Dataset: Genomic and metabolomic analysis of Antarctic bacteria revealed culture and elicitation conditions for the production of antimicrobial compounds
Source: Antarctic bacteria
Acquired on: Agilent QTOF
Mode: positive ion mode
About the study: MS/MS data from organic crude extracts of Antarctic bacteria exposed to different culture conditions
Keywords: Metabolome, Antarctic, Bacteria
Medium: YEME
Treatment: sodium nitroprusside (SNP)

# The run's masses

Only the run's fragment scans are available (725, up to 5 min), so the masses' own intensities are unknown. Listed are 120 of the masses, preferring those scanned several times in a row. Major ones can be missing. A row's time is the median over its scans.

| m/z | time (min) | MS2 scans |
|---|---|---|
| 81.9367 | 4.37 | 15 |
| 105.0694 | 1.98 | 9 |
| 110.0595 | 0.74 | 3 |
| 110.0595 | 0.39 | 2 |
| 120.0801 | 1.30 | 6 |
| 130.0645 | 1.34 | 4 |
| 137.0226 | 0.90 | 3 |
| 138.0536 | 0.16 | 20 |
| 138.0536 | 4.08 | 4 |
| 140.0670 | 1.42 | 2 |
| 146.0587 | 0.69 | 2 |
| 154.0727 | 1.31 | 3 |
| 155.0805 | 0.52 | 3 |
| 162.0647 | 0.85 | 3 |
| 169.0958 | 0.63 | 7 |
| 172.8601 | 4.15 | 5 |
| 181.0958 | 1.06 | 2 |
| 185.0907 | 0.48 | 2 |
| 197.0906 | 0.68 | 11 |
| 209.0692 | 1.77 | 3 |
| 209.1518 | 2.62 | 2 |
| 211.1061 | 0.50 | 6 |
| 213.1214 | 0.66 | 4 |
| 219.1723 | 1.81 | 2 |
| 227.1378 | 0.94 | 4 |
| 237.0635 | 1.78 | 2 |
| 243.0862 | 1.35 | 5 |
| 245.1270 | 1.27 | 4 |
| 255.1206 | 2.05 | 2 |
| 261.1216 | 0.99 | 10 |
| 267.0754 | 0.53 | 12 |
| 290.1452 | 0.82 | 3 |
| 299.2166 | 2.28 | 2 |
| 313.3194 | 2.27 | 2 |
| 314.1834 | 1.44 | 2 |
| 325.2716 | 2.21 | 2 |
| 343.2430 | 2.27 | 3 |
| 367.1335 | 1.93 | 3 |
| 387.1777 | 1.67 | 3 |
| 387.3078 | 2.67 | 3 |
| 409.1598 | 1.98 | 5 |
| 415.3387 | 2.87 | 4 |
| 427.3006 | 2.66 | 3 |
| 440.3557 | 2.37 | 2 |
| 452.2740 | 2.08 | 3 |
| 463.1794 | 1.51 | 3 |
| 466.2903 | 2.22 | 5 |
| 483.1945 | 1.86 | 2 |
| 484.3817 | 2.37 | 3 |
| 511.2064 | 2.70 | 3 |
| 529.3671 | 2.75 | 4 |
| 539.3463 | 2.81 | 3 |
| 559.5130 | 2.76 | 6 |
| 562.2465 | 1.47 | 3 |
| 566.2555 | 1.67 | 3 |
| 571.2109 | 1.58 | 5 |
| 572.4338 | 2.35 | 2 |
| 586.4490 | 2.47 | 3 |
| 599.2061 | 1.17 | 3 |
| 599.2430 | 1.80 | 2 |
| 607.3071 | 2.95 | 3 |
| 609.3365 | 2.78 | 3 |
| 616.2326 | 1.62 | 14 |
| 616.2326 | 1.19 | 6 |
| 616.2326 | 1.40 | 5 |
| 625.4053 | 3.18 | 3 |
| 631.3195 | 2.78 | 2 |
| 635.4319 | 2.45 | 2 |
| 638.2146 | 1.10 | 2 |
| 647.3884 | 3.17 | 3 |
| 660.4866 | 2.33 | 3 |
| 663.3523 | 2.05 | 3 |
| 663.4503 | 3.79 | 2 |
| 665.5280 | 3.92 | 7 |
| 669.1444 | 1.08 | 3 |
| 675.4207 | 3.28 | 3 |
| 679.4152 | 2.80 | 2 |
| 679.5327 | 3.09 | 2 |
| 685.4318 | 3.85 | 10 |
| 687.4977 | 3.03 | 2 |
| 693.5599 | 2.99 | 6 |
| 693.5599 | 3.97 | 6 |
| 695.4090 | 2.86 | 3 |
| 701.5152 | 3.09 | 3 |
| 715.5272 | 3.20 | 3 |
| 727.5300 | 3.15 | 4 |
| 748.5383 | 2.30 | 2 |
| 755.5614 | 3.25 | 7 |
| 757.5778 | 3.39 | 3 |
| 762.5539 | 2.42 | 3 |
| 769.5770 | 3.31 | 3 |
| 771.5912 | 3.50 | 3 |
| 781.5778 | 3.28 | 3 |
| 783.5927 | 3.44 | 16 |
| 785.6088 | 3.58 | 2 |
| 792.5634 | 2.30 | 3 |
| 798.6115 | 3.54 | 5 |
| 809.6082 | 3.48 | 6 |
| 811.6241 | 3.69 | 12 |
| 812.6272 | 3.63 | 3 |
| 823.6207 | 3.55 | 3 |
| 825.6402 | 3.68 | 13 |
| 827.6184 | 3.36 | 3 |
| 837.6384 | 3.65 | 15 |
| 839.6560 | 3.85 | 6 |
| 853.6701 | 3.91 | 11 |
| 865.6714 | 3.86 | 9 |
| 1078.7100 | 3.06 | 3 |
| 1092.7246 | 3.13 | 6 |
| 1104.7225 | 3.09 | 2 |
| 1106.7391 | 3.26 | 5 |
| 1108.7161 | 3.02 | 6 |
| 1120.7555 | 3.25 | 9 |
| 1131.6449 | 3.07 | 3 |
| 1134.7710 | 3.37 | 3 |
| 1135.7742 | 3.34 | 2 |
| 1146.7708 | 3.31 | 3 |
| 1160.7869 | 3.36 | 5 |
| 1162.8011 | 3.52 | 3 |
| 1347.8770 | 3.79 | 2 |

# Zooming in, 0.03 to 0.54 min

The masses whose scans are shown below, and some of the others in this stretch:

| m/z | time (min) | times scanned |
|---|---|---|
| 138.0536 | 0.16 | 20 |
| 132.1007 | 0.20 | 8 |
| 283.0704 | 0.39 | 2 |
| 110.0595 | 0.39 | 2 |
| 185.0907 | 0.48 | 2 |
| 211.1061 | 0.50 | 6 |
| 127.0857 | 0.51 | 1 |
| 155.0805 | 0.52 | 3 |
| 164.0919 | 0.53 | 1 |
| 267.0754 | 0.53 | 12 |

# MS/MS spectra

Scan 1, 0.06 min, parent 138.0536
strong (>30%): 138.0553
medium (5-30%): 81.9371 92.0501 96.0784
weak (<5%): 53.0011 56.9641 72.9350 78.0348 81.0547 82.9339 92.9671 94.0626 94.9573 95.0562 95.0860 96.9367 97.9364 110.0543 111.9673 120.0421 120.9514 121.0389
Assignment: Best ion formula, uncertain: C7H8NO2+.

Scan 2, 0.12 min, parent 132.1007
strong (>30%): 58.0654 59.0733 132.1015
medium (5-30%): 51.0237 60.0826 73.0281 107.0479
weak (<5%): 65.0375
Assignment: Ion C6H14NO2+, likely [M+H]+ of C6H13NO2; structure open. Estimated probability 0.90.
Chance of each structure for C6H13NO2 [M+H]+:
Beta-alanine betaine, C[N+](C)(C)CCC(=O)[O-]: 0.56
other: 0.44
Fragment ions:
m/z 132.1015 C6H14NO2+ (precursor)
m/z 73.0281 C3H5O2+ (C3H9N lost)
m/z 65.0375 C5H5+
m/z 58.0654 C3H8N+ (C3H6O2 lost)
m/z 51.0237 C4H3+

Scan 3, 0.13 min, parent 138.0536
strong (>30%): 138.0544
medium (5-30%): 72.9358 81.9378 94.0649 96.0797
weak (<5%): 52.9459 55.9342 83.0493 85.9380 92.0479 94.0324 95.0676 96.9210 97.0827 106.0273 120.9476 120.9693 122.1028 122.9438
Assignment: Best ion formula, uncertain: C7H8NO2+.

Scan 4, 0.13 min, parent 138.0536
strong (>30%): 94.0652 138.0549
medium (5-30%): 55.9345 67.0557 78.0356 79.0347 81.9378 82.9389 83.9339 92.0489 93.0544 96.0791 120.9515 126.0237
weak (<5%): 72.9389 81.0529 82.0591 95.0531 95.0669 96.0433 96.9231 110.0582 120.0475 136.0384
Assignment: Ion formula C7H8NO2+; adduct and structure open. A better scan would help confirm this.

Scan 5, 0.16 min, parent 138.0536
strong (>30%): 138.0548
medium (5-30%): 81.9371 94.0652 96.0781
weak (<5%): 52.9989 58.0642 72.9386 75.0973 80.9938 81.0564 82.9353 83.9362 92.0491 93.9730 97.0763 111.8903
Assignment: Ion formula C7H8NO2+; adduct and structure open. A better scan would help confirm this.

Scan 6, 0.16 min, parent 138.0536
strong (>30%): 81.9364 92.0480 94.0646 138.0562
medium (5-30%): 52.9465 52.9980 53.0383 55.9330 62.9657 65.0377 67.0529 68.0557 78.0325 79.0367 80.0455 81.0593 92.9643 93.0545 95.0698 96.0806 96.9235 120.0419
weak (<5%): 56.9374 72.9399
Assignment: Precursor loses CO2 to 94.0646, CH2O2 to 92.0480. Low-mass fragments fit 93.0545 C3H9O3+. No confident formula. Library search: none.

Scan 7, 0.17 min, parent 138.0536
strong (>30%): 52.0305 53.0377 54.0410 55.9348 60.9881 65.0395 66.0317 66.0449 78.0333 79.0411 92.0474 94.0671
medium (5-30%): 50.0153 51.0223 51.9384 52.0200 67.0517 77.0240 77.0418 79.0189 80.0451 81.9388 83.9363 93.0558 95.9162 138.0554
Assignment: Ion formula C7H8NO2+; adduct and structure open. Estimated probability 1.00. Likely class: Pyridines and derivatives.
Fragment ions:
m/z 138.0554 C7H8NO2+ (precursor)
m/z 79.0189 C5H3O+ (C2H5NO lost)
m/z 78.0333 C5H4N+ (C2H4O2 lost)
m/z 65.0395 C5H5+ (C2H3NO2 lost)
m/z 53.0377 C4H5+ (C3H3NO2 lost)
m/z 51.0223 C4H3+ (C3H5NO2 lost)

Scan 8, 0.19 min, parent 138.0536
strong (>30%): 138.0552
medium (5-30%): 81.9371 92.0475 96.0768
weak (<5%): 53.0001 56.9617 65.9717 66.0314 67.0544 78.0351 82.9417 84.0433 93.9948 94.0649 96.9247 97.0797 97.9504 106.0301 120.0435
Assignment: Ion formula C7H8NO2+; adduct and structure open. A better scan would help confirm this.

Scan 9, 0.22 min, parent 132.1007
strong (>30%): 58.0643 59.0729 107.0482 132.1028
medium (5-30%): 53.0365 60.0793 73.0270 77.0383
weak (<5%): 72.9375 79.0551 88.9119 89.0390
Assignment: Ion C6H14NO2+, likely [M+H]+ of C6H13NO2; structure open. Estimated probability 0.90.
Chance of each structure for C6H13NO2 [M+H]+:
Beta-alanine betaine, C[N+](C)(C)CCC(=O)[O-]: 0.56
other: 0.44
Fragment ions:
m/z 132.1028 C6H14NO2+ (precursor)
m/z 73.0270 C3H5O2+ (C3H9N lost)
m/z 60.0793 C3H10N+ (C3H4O2 lost)
m/z 58.0643 C3H8N+ (C3H6O2 lost)

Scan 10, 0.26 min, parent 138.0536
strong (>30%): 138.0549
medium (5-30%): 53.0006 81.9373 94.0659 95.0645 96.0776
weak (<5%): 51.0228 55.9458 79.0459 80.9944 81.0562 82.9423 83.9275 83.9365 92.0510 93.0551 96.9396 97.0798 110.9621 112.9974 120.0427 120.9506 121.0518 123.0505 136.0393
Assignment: Best ion formula, uncertain: C7H8NO2+.

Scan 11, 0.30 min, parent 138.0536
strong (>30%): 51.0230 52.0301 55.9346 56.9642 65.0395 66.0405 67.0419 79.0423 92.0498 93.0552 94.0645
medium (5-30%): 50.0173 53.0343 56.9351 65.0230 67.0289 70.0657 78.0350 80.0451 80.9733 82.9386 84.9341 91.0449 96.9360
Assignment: [M]+ of C7H8NO2; best candidate, uncertain: Trigonelline, C[n+]1cccc(C(=O)[O-])c1. A better scan would help confirm this. Estimated probability 0.54.
Chance of each structure:
Trigonelline, C[n+]1cccc(C(=O)[O-])c1 as [M]+: 0.54
Homarine, C[n+]1ccccc1C(=O)[O-] as [M+H]+: 0.07
other: 0.39
Fragment ions:
m/z 94.0645 C6H8N+ (CO2 lost)
m/z 92.0498 C6H6N+ (CH2O2 lost)
m/z 78.0350 C5H4N+ (C2H4O2 lost)
m/z 65.0395 C5H5+ (C2H3NO2 lost)
m/z 51.0230 C4H3+ (C3H5NO2 lost)

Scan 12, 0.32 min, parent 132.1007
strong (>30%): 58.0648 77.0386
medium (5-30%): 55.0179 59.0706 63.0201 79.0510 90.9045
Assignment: Ion formula C6H14NO2+; adduct and structure open. A better scan would help confirm this. Estimated probability 0.98.
Fragment ions:
m/z 58.0648 C3H8N+ (C3H6O2 lost)
m/z 55.0179 C3H3O+

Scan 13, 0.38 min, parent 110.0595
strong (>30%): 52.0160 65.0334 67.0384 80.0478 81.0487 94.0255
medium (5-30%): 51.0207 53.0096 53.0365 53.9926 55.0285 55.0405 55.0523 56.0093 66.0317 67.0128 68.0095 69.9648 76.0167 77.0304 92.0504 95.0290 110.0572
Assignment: Ion C6H8NO+, likely [M+H]+ of C6H7NO; structure open. Much of the strong signal is not assigned to this ion.

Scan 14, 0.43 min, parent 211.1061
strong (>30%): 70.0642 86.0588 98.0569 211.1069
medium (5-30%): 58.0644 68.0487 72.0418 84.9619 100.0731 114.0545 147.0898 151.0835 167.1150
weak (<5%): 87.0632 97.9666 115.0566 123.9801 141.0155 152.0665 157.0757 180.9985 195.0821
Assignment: Tentatively Cyclic-Pro-hyp, O=C1C2CC(O)CN2C(=O)C2CCCN12 or a related isomer (C10H14N2O3, [M+H]+). Estimated probability 0.57. Likely class: Carboxylic acids and derivatives.
Fragment ions:
m/z 211.1069 C10H15N2O3+ (precursor)
m/z 147.0898 C9H11N2+ (CH2O2 + H2O lost)
m/z 114.0545 C5H8NO2+ (C5H7NO lost)
m/z 86.0588 C4H8NO+ (C6H7NO2 lost)
m/z 70.0642 C4H8N+ (C6H7NO3 lost)
m/z 68.0487 C4H6N+ (C6H9NO3 lost)
m/z 58.0644 C3H8N+ (C7H7NO3 lost)

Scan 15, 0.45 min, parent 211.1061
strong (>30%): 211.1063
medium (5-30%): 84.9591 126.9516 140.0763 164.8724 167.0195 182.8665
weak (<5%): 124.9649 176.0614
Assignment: Best ion formula, uncertain: C10H15N2O3+. A better scan would help confirm this.

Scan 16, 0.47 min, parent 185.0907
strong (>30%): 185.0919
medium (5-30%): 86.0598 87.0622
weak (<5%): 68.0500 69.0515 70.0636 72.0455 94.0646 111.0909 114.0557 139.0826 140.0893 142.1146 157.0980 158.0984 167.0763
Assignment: Ion C8H13N2O3+, likely [M+H]+ of C8H12N2O3; structure open. Estimated probability 0.82.
Chance of each structure for C8H12N2O3 [M+H]+:
S,R,R-cyclo(Ala, OHPro), CC1N=C(O)C2CC(O)CN2C1=O: 0.47
CN1CC(=O)N2CC(O)CC2C1=O: 0.08
CC1NC(=O)C2C(O)CCN2C1=O (in silico): 0.03
other: 0.42
Fragment ions:
m/z 185.0919 C8H13N2O3+ (precursor)
m/z 157.0980 C7H13N2O2+ (CO lost)
m/z 114.0557 C5H8NO2+ (C3H5NO lost)
m/z 111.0909 C6H11N2+ (C2H2O3 lost)
m/z 94.0646 C6H8N+ (C2H5NO3 lost)
m/z 86.0598 C4H8NO+ (C4H5NO2 lost)
m/z 72.0455 C3H6NO+ (C5H7NO2 lost)
m/z 70.0636 C4H8N+ (C4H5NO3 lost)
m/z 68.0500 C4H6N+ (C4H7NO3 lost)

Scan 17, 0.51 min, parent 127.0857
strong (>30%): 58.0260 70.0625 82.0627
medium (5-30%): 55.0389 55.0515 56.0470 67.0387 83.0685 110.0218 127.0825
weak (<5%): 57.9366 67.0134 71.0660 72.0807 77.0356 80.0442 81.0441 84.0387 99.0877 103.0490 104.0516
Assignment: Ion formula C6H11N2O+; adduct and structure open. A better scan would help confirm this. Much of the strong signal is not assigned to this ion.

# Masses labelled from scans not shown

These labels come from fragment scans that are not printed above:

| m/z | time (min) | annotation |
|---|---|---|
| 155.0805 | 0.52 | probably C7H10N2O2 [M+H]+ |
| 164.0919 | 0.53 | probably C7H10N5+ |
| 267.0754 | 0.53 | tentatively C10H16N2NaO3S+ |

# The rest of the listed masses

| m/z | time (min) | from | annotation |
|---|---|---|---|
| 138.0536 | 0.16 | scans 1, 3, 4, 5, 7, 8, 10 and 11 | tentatively Trigonelline, C7H8NO2 [M]+ |
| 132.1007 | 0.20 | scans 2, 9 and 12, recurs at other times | probably C6H13NO2 [M+H]+ (perhaps background, or a peak's tail) |
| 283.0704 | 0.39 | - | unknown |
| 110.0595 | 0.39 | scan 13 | probably C6H7NO [M+H]+ (the spectrum may be mixed) |
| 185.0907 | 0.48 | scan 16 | probably C8H12N2O3 [M+H]+ |
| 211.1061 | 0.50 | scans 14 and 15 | tentatively Cyclic-Pro-hyp or an isomer, C10H14N2O3 [M+H]+ |
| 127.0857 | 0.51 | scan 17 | probably C6H11N2O+ (the spectrum may be mixed) |